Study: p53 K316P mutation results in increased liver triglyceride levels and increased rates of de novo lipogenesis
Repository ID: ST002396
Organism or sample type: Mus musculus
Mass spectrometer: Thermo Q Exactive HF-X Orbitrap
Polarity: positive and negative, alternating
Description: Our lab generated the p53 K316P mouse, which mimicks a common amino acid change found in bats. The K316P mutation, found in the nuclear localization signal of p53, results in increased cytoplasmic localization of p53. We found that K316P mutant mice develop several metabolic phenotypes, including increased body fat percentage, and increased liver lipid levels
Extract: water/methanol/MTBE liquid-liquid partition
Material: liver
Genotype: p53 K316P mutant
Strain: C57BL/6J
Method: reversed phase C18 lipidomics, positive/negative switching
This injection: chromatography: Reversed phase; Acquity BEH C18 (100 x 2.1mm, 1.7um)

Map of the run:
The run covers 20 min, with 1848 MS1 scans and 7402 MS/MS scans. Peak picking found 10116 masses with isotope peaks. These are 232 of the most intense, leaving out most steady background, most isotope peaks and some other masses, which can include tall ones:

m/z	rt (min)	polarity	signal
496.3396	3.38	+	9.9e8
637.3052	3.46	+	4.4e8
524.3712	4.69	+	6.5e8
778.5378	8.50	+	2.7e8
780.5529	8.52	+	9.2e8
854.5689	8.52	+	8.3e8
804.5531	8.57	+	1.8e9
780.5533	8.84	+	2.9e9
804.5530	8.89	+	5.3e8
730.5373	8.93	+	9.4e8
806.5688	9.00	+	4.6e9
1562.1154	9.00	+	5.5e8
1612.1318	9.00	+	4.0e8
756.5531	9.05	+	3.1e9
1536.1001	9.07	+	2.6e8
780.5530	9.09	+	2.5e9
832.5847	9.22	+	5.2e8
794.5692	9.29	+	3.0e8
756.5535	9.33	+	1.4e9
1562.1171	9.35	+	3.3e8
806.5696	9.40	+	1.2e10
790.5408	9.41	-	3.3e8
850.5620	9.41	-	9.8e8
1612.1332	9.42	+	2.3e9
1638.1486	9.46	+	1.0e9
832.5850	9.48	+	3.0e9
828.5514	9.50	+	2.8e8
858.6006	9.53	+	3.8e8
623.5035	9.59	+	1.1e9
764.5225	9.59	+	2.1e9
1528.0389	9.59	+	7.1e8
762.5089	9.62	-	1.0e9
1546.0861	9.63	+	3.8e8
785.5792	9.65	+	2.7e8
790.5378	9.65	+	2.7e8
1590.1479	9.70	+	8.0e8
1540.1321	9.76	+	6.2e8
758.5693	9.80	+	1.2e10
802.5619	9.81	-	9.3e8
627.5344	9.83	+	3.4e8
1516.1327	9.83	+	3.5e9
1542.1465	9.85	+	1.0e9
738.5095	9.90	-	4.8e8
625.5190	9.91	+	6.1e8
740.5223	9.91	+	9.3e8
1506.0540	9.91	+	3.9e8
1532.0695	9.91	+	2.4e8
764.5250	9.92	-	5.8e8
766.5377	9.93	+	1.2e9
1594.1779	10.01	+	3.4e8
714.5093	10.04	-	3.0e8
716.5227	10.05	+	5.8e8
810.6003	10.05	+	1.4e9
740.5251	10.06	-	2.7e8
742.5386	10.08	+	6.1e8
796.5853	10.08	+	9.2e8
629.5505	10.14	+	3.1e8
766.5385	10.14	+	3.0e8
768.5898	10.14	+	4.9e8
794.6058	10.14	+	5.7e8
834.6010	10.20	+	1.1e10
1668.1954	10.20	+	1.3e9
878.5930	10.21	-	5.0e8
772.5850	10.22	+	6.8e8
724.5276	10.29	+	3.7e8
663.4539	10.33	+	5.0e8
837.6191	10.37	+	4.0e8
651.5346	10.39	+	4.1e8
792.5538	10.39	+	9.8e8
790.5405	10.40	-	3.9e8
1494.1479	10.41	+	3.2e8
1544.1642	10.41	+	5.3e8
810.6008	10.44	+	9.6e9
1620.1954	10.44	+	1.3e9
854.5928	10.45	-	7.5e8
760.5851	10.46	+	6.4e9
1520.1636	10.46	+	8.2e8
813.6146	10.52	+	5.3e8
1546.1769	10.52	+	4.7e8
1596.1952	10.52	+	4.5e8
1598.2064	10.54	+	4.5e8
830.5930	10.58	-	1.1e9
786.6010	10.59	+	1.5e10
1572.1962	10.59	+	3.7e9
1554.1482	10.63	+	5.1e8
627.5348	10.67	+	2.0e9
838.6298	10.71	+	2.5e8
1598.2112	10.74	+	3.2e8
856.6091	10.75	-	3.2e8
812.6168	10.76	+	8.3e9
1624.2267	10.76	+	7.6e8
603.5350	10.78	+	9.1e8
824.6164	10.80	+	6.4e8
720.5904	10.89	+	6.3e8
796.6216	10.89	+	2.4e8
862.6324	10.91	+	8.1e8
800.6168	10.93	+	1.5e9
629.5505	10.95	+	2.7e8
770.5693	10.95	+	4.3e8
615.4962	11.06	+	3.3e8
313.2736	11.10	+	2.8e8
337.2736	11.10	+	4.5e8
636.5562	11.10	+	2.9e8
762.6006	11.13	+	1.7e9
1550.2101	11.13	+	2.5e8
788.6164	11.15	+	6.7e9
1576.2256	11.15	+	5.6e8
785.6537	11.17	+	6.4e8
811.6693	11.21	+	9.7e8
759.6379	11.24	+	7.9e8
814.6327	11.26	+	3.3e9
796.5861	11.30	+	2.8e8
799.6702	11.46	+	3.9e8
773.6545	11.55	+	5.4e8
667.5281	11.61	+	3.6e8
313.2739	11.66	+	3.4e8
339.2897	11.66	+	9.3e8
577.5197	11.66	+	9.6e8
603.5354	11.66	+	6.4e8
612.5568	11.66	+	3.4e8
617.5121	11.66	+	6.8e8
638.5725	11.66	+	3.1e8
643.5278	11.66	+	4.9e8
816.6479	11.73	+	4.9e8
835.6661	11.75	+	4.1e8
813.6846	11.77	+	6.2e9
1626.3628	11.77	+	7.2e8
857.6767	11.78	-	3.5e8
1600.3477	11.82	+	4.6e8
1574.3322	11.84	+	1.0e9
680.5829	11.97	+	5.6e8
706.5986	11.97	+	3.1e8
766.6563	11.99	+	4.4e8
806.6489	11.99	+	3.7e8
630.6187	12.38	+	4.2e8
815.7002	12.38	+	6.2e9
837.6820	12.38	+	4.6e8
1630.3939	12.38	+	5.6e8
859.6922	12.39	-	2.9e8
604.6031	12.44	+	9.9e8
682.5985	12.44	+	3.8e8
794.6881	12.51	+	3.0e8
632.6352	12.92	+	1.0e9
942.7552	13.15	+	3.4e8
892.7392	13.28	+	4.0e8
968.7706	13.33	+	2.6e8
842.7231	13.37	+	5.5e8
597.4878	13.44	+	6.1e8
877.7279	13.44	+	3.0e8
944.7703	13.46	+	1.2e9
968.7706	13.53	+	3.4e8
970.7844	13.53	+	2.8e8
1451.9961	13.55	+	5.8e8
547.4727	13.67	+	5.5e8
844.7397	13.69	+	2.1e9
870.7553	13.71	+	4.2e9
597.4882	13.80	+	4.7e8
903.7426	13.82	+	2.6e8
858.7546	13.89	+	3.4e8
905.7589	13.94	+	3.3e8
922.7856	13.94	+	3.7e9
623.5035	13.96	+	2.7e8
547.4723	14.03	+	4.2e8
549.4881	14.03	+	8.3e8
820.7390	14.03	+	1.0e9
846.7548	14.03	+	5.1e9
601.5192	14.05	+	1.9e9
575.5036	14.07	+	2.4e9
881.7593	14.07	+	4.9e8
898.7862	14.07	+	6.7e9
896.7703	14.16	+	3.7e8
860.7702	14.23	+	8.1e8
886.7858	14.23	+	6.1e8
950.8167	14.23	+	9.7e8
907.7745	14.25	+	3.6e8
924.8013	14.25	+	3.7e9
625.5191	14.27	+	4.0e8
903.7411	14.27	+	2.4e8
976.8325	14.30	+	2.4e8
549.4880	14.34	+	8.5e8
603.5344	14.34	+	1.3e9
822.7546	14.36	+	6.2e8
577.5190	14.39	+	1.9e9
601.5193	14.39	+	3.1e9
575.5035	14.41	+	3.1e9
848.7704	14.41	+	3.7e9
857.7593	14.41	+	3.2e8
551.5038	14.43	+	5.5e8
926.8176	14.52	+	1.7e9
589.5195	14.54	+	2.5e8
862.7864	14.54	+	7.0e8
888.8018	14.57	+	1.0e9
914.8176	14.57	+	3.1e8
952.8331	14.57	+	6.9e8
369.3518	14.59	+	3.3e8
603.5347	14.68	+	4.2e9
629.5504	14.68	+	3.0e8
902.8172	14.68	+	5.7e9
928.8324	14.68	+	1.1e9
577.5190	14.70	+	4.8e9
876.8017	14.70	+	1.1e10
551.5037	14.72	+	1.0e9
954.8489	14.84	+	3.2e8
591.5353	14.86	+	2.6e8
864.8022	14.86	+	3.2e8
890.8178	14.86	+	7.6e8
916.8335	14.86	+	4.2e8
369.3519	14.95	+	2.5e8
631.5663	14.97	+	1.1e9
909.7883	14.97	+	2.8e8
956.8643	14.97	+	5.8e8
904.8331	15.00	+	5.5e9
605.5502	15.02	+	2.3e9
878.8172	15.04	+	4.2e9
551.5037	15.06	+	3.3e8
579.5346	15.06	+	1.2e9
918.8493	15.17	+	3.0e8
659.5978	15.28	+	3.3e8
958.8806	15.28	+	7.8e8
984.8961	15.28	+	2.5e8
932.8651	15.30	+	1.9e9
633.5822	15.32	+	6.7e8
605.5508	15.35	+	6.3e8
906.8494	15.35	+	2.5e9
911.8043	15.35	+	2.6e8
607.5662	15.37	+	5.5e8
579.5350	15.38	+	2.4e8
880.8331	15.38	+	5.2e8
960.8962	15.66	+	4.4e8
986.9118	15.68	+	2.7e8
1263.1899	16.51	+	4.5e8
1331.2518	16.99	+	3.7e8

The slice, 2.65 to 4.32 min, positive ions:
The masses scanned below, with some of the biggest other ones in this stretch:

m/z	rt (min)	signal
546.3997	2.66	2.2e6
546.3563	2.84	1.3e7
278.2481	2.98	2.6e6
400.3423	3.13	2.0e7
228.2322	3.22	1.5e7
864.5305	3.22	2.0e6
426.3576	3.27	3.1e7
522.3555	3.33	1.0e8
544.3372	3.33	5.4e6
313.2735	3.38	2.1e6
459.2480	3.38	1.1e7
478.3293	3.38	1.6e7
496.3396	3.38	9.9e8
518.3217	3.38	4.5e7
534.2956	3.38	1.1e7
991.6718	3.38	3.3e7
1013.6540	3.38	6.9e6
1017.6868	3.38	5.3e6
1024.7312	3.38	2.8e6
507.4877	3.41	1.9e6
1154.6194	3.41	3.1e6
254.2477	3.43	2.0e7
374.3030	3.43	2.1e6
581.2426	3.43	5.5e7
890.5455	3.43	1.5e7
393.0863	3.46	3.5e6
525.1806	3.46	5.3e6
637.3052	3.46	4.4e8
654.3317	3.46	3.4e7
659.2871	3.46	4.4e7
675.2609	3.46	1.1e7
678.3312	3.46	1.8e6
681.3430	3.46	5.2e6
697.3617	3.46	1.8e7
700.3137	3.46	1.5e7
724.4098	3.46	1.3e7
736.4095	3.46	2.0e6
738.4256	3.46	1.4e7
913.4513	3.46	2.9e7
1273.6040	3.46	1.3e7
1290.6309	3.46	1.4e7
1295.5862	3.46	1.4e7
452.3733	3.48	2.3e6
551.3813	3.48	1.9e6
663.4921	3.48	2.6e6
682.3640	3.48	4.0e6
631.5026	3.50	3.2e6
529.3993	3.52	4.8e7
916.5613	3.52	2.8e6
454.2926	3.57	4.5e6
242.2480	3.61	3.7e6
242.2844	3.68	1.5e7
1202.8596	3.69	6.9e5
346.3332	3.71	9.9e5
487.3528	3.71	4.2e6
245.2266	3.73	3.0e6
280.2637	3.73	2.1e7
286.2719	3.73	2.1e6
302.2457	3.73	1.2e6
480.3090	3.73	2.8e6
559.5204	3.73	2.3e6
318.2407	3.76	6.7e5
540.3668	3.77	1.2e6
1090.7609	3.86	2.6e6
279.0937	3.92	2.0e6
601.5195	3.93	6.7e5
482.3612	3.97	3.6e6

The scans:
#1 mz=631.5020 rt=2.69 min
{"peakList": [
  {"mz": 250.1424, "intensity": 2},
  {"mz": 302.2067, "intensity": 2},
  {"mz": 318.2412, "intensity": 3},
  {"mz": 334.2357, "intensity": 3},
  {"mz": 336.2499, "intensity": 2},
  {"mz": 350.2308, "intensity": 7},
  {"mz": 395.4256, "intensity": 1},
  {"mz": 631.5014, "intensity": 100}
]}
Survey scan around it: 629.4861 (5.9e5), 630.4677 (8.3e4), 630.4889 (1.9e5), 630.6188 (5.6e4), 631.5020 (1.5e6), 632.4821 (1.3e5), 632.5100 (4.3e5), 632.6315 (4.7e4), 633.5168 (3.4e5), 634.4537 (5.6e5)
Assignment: Tentative composition C36H68N2NaO5+.
Fragment ions: 250.1424 = C12H21NNaO3+; 318.2412 = C18H33NNaO2+; 334.2357 = C18H33NNaO3+; 350.2308 = C18H33NNaO4+; 395.4256 = C27H55O+; 631.5014 = C36H68N2NaO5+ (precursor)

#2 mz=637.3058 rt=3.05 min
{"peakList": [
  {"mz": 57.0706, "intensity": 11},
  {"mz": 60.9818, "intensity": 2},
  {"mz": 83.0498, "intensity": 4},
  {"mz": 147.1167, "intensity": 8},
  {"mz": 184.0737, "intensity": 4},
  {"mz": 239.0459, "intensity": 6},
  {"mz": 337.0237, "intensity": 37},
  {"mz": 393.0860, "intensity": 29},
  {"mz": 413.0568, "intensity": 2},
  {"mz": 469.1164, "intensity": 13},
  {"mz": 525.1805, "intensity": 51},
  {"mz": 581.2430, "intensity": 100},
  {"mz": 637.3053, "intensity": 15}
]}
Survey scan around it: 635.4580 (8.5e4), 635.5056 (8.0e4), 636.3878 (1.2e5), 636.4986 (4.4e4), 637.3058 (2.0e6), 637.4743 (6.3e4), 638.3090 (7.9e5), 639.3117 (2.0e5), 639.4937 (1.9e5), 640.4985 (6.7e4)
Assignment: Tentatively CC(C)(C)c1ccc(OP2(=O)OCC3(CO2)COP(=O)(Oc2ccc(C(C)(C)C)cc2C(C)(C)C)OC3)c(C(C)(C)C)c1 (C33H50O8P2, [M+H]+). Class: Organic phosphoric acids and derivatives.
Fragment ions: 57.0706 = C4H9+; 83.0498 = C5H7O+; 147.1167 = C11H15+; 239.0459 = C4H17O7P2+; 337.0237 = C11H15O8P2+; 525.1805 = C25H35O8P2+; 581.2430 = C29H43O8P2+ (loss of C4H8); 637.3053 = C33H51O8P2+ (precursor)
Candidates for C33H50O8P2 [M+H]+, with the chance of each: CC(C)(C)c1ccc(OP2(=O)OCC3(CO2)COP(=O)(Oc2ccc(C(C)(C)C)cc2C(C)(C)C)OC3)c(C(C)(C)C)c1, p=0.65; not listed, p=0.35

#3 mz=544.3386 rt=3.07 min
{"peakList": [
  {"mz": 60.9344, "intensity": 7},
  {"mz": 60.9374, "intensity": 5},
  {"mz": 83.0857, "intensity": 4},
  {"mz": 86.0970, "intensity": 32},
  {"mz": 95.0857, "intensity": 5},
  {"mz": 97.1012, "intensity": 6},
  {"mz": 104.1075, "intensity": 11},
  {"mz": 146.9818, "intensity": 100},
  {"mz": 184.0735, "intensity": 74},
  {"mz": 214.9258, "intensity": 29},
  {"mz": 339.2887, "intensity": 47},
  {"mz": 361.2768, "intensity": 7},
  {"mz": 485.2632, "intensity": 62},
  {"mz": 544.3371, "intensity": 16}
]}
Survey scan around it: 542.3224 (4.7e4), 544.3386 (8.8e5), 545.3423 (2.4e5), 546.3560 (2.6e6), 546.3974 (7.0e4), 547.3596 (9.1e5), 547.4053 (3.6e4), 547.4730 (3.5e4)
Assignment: Likely the lipid LPC 18:1 (C26H52NO7P, [M+Na]+).
Fragment ions: 83.0857 = C6H11+; 86.0970 = C5H12N+; 95.0857 = C7H11+; 97.1012 = C7H13+; 104.1075 = C5H14NO+; 146.9818 = C2H5NaO4P+; 339.2887 = C19H40NaO3+; 544.3371 = C26H52NNaO7P+ (precursor)

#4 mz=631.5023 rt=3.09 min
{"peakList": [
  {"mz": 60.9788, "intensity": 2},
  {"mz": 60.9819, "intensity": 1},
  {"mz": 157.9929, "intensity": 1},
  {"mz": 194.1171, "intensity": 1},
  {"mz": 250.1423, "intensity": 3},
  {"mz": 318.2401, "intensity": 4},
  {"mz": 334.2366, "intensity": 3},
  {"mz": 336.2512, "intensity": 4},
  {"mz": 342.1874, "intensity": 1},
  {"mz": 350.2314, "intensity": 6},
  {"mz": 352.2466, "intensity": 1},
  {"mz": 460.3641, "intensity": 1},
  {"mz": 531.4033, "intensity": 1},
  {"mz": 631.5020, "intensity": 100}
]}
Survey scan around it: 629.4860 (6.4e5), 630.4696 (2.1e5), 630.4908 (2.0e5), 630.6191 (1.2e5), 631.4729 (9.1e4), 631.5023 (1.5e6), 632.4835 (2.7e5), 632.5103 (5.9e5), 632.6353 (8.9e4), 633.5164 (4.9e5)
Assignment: Tentative composition C36H68N2NaO5+.
Fragment ions: 250.1423 = C12H21NNaO3+; 334.2366 = C18H33NNaO3+; 336.2512 = C18H35NNaO3+; 350.2314 = C18H33NNaO4+; 352.2466 = C18H35NNaO4+; 531.4033 = C31H56NaO5+; 631.5020 = C36H68N2NaO5+ (precursor)

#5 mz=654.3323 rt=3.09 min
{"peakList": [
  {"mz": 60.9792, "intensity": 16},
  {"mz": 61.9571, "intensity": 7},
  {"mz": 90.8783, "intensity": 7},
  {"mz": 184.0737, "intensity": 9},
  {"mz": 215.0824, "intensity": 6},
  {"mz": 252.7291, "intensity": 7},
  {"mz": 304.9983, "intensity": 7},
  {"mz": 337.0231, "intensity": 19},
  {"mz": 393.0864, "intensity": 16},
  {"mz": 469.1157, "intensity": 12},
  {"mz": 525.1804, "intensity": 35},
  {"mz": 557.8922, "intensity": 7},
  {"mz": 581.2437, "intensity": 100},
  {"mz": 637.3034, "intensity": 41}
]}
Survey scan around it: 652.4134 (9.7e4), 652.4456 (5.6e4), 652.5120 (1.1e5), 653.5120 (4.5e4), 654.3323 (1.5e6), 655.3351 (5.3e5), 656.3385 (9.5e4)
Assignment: Appears at about the same time as scan 2, and together they fit one molecule, C33H50O8P2, as [M+H]+ there and [M+NH4]+ here. The ion is then C33H54NO8P2+.
Fragment ions: 184.0737 = C5H15NO4P+; 304.9983 = C10H11O7P2+; 393.0864 = C15H23O8P2+; 525.1804 = C25H35O8P2+; 581.2437 = C29H43O8P2+ (loss of C4H11N)

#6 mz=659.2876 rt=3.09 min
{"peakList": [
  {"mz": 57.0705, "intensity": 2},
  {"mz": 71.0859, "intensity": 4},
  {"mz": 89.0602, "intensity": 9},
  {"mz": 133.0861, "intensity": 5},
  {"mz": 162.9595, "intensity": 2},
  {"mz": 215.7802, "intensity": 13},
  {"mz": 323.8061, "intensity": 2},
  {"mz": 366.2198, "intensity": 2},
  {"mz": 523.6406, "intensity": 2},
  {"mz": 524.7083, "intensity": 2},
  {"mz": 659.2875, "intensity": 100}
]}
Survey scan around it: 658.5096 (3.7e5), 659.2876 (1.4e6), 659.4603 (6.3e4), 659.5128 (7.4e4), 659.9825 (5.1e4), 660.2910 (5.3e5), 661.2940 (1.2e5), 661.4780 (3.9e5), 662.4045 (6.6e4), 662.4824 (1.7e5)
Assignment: Elutes with scan 2, and the two masses fit one molecule, C33H50O8P2, as [M+H]+ there and [M+Na]+ here. That would make the ion C33H50NaO8P2+.
Fragment ions: 57.0705 = C4H9+; 71.0859 = C5H11+; 366.2198 = C24H30O3+•; 659.2875 = C33H50NaO8P2+ (precursor)

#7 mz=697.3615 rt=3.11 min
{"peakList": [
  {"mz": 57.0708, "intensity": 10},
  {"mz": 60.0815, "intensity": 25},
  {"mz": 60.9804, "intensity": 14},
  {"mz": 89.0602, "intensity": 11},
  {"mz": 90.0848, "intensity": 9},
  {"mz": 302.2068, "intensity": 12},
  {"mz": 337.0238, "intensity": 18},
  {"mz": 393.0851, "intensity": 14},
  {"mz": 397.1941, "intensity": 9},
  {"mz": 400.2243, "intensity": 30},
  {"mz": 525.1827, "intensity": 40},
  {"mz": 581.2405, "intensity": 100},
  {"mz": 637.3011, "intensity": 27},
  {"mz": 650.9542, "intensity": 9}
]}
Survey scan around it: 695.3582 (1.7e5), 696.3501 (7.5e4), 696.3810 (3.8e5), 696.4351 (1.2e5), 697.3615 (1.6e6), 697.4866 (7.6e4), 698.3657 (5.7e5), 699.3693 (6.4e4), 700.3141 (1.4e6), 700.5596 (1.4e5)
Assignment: Small ions: 89.0602 C4H9O2+, 60.0815 C3H10N+. Formula: undetermined. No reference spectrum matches.

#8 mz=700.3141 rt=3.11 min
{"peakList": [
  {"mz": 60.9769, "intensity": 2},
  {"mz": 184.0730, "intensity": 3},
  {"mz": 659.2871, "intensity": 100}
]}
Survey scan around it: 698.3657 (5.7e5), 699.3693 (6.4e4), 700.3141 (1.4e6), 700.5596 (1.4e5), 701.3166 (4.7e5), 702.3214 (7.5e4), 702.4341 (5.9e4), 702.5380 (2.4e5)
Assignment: Ranked ion formulas (unconfirmed): C40H46NO10+, score 0.09. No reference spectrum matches.

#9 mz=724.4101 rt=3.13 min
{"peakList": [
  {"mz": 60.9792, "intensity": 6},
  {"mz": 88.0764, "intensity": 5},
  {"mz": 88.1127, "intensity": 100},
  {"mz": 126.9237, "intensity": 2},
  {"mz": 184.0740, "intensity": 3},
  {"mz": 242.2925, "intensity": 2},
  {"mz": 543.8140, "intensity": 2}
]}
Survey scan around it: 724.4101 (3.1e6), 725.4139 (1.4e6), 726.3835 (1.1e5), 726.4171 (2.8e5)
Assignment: Small ions: 88.1127 C5H14N+, 88.0764 C4H10NO+. Ranked ion formulas (unconfirmed): C34H62NO15+, score 0.18. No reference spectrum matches.

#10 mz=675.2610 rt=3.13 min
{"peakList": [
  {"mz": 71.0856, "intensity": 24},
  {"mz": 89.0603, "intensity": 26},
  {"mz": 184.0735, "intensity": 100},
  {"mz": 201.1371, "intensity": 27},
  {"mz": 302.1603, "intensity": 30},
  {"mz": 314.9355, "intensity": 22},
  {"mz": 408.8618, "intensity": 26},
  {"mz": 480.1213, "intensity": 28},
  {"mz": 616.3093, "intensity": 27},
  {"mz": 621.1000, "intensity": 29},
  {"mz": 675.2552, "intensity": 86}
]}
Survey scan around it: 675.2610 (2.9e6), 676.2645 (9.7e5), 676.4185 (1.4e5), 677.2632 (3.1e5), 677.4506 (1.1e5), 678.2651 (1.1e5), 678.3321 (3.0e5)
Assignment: Comes out with scan 2, and the two masses fit one molecule, C33H50O8P2, as [M+H]+ there and [M+K]+ here. Without that clue: Small ions: 89.0603 C4H9O2+, 71.0856 C5H11+. Formula: undetermined. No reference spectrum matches.

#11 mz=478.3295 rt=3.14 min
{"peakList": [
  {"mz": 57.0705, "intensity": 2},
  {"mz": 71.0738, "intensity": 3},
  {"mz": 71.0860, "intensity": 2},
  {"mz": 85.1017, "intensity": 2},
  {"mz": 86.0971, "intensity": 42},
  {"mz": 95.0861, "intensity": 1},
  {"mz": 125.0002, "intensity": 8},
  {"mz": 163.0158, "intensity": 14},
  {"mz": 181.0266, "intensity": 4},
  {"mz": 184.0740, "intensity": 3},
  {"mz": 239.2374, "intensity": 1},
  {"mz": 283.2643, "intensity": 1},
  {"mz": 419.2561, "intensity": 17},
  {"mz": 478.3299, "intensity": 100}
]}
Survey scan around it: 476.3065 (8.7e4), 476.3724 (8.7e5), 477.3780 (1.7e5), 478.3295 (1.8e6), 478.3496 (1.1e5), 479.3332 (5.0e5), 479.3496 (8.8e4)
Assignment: Likely the lipid LPC 16:0 (C24H50NO7P, [M+H-H2O]+).
Fragment ions: 57.0705 = C4H9+; 71.0860 = C5H11+; 85.1017 = C6H13+; 86.0971 = C5H12N+; 125.0002 = C2H6O4P+; 163.0158 = C5H8O4P+; 181.0266 = C5H10O5P+; 184.0740 = C5H15NO4P+; 419.2561 = C21H40O6P+ (loss of C3H9N); 478.3299 = C24H49NO6P+ (precursor)

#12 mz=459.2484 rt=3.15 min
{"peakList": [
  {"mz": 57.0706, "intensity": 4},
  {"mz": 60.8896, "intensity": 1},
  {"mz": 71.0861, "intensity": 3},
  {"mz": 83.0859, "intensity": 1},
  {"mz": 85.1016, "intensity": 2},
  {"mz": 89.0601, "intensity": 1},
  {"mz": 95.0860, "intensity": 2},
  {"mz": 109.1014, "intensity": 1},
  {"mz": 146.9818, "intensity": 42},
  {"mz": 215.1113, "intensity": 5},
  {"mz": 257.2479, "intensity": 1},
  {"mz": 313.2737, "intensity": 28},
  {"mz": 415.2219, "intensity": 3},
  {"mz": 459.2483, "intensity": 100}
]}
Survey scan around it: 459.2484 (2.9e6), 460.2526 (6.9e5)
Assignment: Tentative composition C21H41NaO7P+. Class: Glycerophospholipids.
Fragment ions: 57.0706 = C4H9+; 71.0861 = C5H11+; 85.1016 = C6H13+; 95.0860 = C7H11+; 146.9818 = C2H5NaO4P+; 313.2737 = C19H37O3+; 415.2219 = C19H37NaO6P+ (loss of C2H4O); 459.2483 = C21H41NaO7P+ (precursor)
Candidates for C21H41O7P [M+Na]+, with the chance of each: CCCCCCCCCCCCCCCC(=O)OCC(O)COP1(=O)OCCO1 (in silico), p=0.12; not listed, p=0.88

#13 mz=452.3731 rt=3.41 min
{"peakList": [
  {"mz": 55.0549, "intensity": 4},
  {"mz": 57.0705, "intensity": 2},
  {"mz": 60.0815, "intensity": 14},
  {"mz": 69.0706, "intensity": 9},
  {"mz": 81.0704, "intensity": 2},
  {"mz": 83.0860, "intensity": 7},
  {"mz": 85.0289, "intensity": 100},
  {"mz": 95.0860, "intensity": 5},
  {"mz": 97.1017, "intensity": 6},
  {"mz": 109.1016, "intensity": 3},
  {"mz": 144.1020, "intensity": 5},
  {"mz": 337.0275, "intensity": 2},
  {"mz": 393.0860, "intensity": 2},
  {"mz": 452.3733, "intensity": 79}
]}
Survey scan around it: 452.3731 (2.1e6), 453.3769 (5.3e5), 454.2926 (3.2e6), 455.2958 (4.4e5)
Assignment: The ion is C27H50NO4+. Class: Fatty Acyls.
Fragment ions: 60.0815 = C3H10N+; 69.0706 = C5H9+; 83.0860 = C6H11+; 85.0289 = C4H5O2+; 95.0860 = C7H11+; 97.1017 = C7H13+; 144.1020 = C7H14NO2+; 452.3733 = C27H50NO4+ (precursor)

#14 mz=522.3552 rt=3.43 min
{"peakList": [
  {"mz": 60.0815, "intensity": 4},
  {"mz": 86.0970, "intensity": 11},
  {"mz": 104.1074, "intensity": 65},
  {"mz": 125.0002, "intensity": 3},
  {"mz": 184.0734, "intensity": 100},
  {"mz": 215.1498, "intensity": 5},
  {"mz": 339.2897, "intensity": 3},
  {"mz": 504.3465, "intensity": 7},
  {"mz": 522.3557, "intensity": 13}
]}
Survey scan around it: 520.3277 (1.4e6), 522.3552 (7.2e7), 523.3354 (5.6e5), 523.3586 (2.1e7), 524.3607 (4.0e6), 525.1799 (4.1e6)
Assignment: This mass peaks at the same time as that of scan 3, and together they fit one molecule, C26H52NO7P, as [M+Na]+ there and [M+H]+ here. Level 3: LPC 18:1 | C26H52NO7P | [M+H]+.
Fragment ions: 60.0815 = C3H10N+; 86.0970 = C5H12N+; 104.1074 = C5H14NO+; 184.0734 = C5H15NO4P+; 504.3465 = C26H51NO6P+ (loss of H2O); 522.3557 = C26H53NO7P+ (precursor)

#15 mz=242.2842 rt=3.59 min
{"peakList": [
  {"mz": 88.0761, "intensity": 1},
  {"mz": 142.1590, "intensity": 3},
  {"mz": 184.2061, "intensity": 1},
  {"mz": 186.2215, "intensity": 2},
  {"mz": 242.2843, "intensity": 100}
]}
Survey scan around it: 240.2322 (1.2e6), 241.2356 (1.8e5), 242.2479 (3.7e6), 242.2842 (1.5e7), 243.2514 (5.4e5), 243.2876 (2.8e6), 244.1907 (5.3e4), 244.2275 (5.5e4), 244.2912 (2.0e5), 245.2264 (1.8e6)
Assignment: The ion is C16H36N+. Class: Organonitrogen compounds.
Fragment ions: 142.1590 = C9H20N+; 184.2061 = C12H26N+ (loss of C4H10); 186.2215 = C12H28N+ (loss of C4H8); 242.2843 = C16H36N+ (precursor)

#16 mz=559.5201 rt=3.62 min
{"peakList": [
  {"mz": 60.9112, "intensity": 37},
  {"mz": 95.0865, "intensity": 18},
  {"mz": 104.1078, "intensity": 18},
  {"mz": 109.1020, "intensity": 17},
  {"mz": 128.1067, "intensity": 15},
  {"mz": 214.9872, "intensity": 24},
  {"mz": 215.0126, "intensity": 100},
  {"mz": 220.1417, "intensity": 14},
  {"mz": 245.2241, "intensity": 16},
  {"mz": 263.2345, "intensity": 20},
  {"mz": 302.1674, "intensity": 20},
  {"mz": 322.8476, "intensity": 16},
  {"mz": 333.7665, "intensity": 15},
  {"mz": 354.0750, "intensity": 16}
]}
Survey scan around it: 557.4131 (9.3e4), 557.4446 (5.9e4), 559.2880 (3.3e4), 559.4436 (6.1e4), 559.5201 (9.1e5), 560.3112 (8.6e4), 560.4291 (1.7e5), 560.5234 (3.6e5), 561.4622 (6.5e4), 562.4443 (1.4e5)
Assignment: Tentative composition C36H67N2O2+. This scan alone may not settle the call.

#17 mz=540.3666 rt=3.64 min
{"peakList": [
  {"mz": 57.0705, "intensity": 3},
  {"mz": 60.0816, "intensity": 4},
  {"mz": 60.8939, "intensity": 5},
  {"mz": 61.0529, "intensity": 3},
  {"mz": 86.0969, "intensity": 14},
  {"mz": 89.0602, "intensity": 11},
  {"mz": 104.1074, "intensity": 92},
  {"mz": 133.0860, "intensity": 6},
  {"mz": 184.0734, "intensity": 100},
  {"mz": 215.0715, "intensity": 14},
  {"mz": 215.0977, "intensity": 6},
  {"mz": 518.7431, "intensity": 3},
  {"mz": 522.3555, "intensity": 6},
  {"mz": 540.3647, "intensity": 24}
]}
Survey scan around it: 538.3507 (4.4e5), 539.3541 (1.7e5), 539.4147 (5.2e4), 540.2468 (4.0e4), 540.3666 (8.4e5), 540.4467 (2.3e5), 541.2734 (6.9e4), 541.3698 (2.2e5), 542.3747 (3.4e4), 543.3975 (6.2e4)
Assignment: A weak lead: LPC 18:0;O, C26H54NO8P, [M+H]+.
Fragment ions: 86.0969 = C5H12N+; 89.0602 = C4H9O2+; 104.1074 = C5H14NO+; 133.0860 = C6H13O3+; 184.0734 = C5H15NO4P+; 215.0715 = C13H11O3+; 522.3555 = C26H53NO7P+ (loss of H2O); 540.3647 = C26H55NO8P+ (precursor)

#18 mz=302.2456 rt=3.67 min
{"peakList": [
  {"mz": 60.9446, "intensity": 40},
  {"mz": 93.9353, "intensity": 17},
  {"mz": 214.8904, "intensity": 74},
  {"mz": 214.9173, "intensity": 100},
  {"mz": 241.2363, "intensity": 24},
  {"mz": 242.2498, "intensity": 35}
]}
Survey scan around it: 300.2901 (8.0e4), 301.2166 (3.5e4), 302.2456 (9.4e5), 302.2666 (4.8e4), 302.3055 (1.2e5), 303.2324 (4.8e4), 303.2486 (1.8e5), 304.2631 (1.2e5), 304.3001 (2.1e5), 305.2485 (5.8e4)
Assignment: The ion is C18H33NNaO+. Another ion of the same compound would help confirm this.

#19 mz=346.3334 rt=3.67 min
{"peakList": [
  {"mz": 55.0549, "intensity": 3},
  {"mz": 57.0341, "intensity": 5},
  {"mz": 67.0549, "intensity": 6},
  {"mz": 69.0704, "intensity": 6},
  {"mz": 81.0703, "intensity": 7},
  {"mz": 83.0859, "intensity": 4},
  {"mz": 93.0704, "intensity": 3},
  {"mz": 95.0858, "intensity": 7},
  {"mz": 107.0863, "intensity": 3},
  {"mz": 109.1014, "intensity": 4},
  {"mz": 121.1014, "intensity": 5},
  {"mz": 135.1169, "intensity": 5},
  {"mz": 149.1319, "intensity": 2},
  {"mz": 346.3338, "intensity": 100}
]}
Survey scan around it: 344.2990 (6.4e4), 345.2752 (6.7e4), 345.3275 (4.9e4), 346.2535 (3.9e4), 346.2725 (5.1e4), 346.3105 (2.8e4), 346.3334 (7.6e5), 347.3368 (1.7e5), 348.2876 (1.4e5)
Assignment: Small ions: 135.1169 C10H15+, 121.1014 C9H13+, 109.1014 C8H13+, 107.0863 C8H11+, 95.0858 C7H11+, 93.0704 C7H9+, 83.0859 C6H11+, 81.0703 C6H9+, 69.0704 C5H9+, 67.0549 C5H7+, 57.0341 C3H5O+, 55.0549 C4H7+. Formula: undetermined. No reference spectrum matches.

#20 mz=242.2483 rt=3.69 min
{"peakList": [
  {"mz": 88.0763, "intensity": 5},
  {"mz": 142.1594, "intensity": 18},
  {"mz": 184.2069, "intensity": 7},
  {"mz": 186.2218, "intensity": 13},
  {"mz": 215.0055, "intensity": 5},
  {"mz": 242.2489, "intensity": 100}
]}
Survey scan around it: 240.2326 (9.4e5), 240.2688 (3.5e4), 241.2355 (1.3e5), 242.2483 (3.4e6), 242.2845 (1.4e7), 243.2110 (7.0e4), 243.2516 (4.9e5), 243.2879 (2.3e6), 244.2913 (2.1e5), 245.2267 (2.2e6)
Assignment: C15H32NO+; most likely C15H31NO as [M+H]+. No structure assigned. The spectrum may be mixed.
Fragment ions: 88.0763 = C4H10NO+; 142.1594 = C9H20N+; 184.2069 = C12H26N+ (loss of C3H6O); 186.2218 = C12H28N+ (loss of C3H4O); 242.2489 = C15H32NO+ (precursor)

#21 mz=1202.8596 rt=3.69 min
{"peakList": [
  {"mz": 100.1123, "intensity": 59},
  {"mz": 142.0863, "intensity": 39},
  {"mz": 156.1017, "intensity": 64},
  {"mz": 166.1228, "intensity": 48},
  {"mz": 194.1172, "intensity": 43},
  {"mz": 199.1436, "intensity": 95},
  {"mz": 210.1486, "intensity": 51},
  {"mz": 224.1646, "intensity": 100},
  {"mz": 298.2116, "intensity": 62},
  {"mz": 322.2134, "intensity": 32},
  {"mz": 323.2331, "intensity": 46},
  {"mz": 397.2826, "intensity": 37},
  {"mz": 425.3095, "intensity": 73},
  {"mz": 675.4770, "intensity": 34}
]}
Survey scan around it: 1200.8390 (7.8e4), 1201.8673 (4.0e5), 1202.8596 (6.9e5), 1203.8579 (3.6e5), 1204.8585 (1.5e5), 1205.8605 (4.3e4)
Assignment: Small ions: 100.1123 C6H14N+. Formula: undetermined. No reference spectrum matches.

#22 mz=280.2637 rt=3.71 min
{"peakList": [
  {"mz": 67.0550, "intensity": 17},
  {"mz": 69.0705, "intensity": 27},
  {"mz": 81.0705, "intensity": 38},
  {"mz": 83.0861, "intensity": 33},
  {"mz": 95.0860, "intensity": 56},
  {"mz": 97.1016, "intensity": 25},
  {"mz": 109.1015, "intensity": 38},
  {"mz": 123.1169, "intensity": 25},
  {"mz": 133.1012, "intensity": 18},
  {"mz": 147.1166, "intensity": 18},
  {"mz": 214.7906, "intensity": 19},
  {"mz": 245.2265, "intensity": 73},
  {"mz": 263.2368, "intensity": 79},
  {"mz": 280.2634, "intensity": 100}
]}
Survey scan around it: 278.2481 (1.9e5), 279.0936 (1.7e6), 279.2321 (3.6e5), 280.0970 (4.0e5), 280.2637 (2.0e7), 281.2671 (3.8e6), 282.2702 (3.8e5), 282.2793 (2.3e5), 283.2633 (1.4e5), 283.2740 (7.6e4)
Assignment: The ion is C18H34NO+.
Fragment ions: 67.0550 = C5H7+; 69.0705 = C5H9+; 81.0705 = C6H9+; 83.0861 = C6H11+; 95.0860 = C7H11+; 97.1016 = C7H13+; 109.1015 = C8H13+; 123.1169 = C9H15+; 133.1012 = C10H13+; 147.1166 = C11H15+; 245.2265 = C18H29+ (loss of H2O + NH3); 280.2634 = C18H34NO+ (precursor)

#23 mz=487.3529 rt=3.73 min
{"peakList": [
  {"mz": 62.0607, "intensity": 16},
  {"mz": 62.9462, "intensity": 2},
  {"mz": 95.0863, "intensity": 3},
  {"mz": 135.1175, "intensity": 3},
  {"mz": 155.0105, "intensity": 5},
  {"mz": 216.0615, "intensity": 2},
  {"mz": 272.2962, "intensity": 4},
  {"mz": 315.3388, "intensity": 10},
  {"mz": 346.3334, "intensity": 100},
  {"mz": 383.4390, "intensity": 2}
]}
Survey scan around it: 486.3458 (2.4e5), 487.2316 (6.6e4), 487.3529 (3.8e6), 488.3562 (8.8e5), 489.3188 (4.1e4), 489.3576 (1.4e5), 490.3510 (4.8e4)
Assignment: Ranked ion formulas (unconfirmed): C29H47N2O4+, score 0.73. The first would be C29H46N2O4 as [M+H]+. If C29H47N2O4+: assigned product ions: 272.2962 C17H38NO+, 62.0607 C2H8NO+. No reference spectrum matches.

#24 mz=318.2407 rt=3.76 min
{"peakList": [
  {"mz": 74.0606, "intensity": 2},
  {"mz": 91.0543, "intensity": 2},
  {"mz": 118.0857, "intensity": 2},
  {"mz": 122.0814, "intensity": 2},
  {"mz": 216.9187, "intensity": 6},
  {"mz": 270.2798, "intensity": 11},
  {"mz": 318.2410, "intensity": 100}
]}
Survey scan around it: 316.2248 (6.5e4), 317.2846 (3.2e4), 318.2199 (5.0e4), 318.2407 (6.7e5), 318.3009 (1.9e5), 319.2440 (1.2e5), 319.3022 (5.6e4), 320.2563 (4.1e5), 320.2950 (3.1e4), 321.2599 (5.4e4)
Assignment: The ion is C18H33NNaO2+. Another ion of the same compound would help confirm this.

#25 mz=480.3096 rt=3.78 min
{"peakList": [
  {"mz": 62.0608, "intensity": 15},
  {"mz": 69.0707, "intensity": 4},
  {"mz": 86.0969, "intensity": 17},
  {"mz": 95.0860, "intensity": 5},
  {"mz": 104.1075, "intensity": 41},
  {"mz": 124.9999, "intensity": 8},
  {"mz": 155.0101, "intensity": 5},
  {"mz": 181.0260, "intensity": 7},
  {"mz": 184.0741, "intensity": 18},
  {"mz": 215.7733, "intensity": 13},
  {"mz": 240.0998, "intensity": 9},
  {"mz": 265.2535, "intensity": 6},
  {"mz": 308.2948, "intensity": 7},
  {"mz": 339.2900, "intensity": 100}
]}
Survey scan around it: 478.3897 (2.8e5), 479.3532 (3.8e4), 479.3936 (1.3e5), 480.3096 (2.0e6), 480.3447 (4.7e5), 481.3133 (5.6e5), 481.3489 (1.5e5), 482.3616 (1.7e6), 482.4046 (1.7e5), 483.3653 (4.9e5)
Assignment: The ion is C23H47NO7P+. Class: Glycerophospholipids.
Fragment ions: 62.0608 = C2H8NO+; 86.0969 = C5H12N+; 95.0860 = C7H11+; 104.1075 = C5H14NO+; 124.9999 = C2H6O4P+; 155.0101 = C3H8O5P+; 181.0260 = C5H10O5P+; 184.0741 = C5H15NO4P+; 240.0998 = C8H19NO5P+; 265.2535 = C18H33O+; 308.2948 = C20H38NO+; 339.2900 = C21H39O3+

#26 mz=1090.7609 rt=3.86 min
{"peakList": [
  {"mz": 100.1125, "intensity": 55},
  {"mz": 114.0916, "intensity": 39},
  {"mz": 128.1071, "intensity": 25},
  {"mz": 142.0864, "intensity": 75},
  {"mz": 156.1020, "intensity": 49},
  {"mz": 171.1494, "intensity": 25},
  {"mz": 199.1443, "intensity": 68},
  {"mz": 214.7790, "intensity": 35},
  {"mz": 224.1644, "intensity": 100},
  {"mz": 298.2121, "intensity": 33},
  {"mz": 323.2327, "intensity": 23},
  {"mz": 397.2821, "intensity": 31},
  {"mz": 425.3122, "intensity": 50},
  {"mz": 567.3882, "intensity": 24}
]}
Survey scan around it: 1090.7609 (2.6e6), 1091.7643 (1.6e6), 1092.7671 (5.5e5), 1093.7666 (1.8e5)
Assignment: C55H100N11O11+; most likely C55H99N11O11 as [M+H]+. No structure assigned.
Fragment ions: 100.1125 = C6H14N+; 114.0916 = C6H12NO+; 128.1071 = C7H14NO+; 142.0864 = C7H12NO2+; 156.1020 = C8H14NO2+; 171.1494 = C9H19N2O+; 199.1443 = C10H19N2O2+
Candidates for C55H99N11O11 [M+H]+, with the chance of each: CCC1NC(=O)CN(C)C(=O)C(C(C)C)N(C)C(=O)C(CC(C)C)N(C)C(=O)C(CC(C)C)N(C)C(=O)C(C)NC(=O)C(C)NC(=O)C(CC(C)C)N(C)C(=O)C(C(C)C)NC(=O)C(CC(C)C)N(C)C(=O)CN(C)C1=O, p=0.17; not listed, p=0.83

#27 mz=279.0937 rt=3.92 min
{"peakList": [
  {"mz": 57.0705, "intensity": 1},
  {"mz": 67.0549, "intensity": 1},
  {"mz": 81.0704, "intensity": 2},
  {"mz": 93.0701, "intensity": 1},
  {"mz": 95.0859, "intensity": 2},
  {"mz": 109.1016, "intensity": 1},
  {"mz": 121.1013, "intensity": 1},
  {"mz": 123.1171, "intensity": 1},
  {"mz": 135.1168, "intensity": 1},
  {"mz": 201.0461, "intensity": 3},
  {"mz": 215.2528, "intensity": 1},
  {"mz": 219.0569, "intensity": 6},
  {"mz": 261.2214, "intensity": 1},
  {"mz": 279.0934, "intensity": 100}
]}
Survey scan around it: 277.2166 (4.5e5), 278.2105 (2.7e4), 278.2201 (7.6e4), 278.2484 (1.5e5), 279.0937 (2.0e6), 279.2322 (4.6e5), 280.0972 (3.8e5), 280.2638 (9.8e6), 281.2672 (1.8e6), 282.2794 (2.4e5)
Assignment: The ion is C18H16OP+.

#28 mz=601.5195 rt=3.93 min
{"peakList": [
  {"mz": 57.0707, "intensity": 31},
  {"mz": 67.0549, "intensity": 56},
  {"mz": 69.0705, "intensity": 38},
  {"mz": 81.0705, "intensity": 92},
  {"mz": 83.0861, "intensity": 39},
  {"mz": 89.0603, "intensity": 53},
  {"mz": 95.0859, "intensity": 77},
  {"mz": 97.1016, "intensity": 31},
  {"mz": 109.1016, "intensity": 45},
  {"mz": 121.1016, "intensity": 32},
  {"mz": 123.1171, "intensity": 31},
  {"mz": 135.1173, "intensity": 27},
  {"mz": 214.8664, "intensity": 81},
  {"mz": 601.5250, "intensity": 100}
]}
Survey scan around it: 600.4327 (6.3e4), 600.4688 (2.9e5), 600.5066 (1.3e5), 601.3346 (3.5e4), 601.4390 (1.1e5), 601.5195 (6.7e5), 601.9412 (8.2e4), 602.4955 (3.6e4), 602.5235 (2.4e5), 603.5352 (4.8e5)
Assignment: Tentative composition C39H69O4+.
Fragment ions: 57.0707 = C4H9+; 67.0549 = C5H7+; 69.0705 = C5H9+; 81.0705 = C6H9+; 83.0861 = C6H11+; 95.0859 = C7H11+; 97.1016 = C7H13+; 109.1016 = C8H13+; 121.1016 = C9H13+; 123.1171 = C9H15+; 135.1173 = C10H15+; 601.5250 = C39H69O4+ (precursor)

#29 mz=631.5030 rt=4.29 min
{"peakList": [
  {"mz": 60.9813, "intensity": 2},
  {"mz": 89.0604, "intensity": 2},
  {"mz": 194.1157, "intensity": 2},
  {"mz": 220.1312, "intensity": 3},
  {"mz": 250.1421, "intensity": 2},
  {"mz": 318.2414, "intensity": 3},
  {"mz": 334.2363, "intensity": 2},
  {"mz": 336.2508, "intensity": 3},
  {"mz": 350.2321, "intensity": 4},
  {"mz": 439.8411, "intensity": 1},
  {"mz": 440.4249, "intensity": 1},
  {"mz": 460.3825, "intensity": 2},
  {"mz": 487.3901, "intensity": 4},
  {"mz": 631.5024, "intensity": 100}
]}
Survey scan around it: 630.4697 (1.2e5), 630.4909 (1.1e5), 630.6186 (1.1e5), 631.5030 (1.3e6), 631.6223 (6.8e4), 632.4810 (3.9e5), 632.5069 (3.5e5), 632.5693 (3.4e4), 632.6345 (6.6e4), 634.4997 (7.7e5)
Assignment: Tentative composition C36H68N2NaO5+. This scan alone may not settle the call.
Fragment ions: 194.1157 = C9H17NNaO2+; 220.1312 = C11H19NNaO2+; 250.1421 = C12H21NNaO3+; 318.2414 = C18H33NNaO2+; 334.2363 = C18H33NNaO3+; 336.2508 = C18H35NNaO3+; 350.2321 = C18H33NNaO4+; 487.3901 = C28H52N2NaO3+; 631.5024 = C36H68N2NaO5+ (precursor)

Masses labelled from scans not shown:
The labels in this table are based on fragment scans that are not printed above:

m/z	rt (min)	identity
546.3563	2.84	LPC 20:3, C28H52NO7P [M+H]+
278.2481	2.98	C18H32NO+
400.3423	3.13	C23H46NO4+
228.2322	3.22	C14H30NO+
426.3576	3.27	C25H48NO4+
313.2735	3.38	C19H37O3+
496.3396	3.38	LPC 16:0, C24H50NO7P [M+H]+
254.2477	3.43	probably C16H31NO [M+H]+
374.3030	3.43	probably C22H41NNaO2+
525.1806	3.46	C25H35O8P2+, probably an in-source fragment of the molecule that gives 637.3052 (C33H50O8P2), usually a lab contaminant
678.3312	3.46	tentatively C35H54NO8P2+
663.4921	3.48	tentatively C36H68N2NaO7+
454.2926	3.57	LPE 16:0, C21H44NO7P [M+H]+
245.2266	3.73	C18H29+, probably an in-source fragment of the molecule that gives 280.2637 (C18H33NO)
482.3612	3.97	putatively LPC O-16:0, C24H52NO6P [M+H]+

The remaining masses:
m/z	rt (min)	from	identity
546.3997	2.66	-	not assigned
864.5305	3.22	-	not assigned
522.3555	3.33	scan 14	LPC 18:1, C26H52NO7P [M+H]+
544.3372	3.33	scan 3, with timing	probably [M+Na]+ of the molecule that gives 522.3555 (LPC 18:1)
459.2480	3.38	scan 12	tentatively C21H41NaO7P+
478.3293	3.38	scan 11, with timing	probably [M+H-H2O]+ of the molecule that gives 496.3396 (LPC 16:0)
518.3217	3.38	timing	probably [M+Na]+ of the molecule that gives 496.3396 (LPC 16:0)
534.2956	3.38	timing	probably [M+K]+ of the molecule that gives 496.3396 (LPC 16:0)
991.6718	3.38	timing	probably [2M+H]+ of the molecule that gives 496.3396 (LPC 16:0)
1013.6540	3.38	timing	probably [2M+Na]+ of the molecule that gives 496.3396 (LPC 16:0)
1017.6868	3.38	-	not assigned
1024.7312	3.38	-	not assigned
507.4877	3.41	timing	probably [2M+H]+ of the molecule that gives 254.2477 (C16H31NO)
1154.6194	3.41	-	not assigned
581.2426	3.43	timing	probably an in-source fragment of the molecule that gives 637.3052 (C33H50O8P2), usually a lab contaminant
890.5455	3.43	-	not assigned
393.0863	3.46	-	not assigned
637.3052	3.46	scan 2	tentatively CC(C)(C)c1ccc(OP2(=O)OCC3(CO2)COP(=O)(Oc2ccc(C(C)(C)C)cc2C(C)(C)C)OC3)c(C(C)(C)C)c1, C33H50O8P2 [M+H]+, usually a lab contaminant
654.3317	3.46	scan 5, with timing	probably [M+NH4]+ of the molecule that gives 637.3052 (C33H50O8P2), usually a lab contaminant
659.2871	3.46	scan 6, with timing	probably [M+Na]+ of the molecule that gives 637.3052 (C33H50O8P2), usually a lab contaminant
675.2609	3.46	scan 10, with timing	probably [M+K]+ of the molecule that gives 637.3052 (C33H50O8P2), usually a lab contaminant
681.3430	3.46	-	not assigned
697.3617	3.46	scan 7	not assigned
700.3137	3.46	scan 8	not assigned
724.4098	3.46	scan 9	not assigned
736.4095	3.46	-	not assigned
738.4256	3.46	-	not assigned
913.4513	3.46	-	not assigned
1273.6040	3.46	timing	probably [2M+H]+ of the molecule that gives 637.3052 (C33H50O8P2), usually a lab contaminant
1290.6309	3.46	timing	probably [2M+NH4]+ of the molecule that gives 637.3052 (C33H50O8P2), usually a lab contaminant
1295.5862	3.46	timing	probably [2M+Na]+ of the molecule that gives 637.3052 (C33H50O8P2), usually a lab contaminant
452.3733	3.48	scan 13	C27H50NO4+
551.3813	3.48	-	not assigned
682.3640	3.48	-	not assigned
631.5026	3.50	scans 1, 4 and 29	tentatively C36H68N2NaO5+
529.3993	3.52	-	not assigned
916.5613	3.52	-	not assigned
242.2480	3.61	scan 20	probably C15H31NO [M+H]+ (the spectrum may be mixed)
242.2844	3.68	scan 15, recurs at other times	C16H36N+ (perhaps background, or a peak's tail)
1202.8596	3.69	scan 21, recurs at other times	not assigned (perhaps background, or a peak's tail)
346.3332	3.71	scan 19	not assigned
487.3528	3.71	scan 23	not assigned
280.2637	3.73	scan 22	C18H34NO+, which with 302.2457, 559.5204 and 245.2266 fits [M+H]+ of C18H33NO
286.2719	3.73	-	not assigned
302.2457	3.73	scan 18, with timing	probably [M+Na]+ of the molecule that gives 280.2637 (C18H33NO)
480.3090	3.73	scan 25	C23H47NO7P+
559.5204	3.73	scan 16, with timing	probably [2M+H]+ of the molecule that gives 280.2637 (C18H33NO)
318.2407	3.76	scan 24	probably C18H33NNaO2+
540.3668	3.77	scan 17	tentatively LPC 18:0;O, C26H54NO8P [M+H]+
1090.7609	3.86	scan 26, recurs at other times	probably C55H99N11O11 [M+H]+ (perhaps background, or a peak's tail)
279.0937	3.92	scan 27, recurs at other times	probably C18H16OP+ (perhaps background, or a peak's tail)
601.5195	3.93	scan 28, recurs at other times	tentatively C39H69O4+ (perhaps background, or a peak's tail)

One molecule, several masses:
- At 3.33 min, 2 masses probably come from one molecule, LPC 18:1 (C26H52NO7P): 522.3555 [M+H]+ and 544.3372 [M+Na]+.
- At 3.38 min, 6 masses probably come from one molecule, LPC 16:0 (C24H50NO7P): 496.3396 [M+H]+, 518.3217 [M+Na]+, 534.2956 [M+K]+, 478.3293 [M+H-H2O]+, 991.6718 [2M+H]+ and 1013.6540 [2M+Na]+.
- At 3.43 min, 2 masses probably come from one molecule, C16H31NO: 254.2477 [M+H]+ and 507.4877 [2M+H]+.
- At 3.46 min, 9 masses probably come from one molecule, tentatively CC(C)(C)c1ccc(OP2(=O)OCC3(CO2)COP(=O)(Oc2ccc(C(C)(C)C)cc2C(C)(C)C)OC3)c(C(C)(C)C)c1 (C33H50O8P2), usually a lab contaminant: 637.3052 [M+H]+, 659.2871 [M+Na]+, 654.3317 [M+NH4]+, 675.2609 [M+K]+, 1273.6040 [2M+H]+, 1295.5862 [2M+Na]+, 1290.6309 [2M+NH4]+, 525.1806 fragment and 581.2426 fragment.
- At 3.73 min, 4 masses probably come from one molecule, C18H33NO: 280.2637 [M+H]+, 302.2457 [M+Na]+, 559.5204 [2M+H]+ and 245.2266 fragment.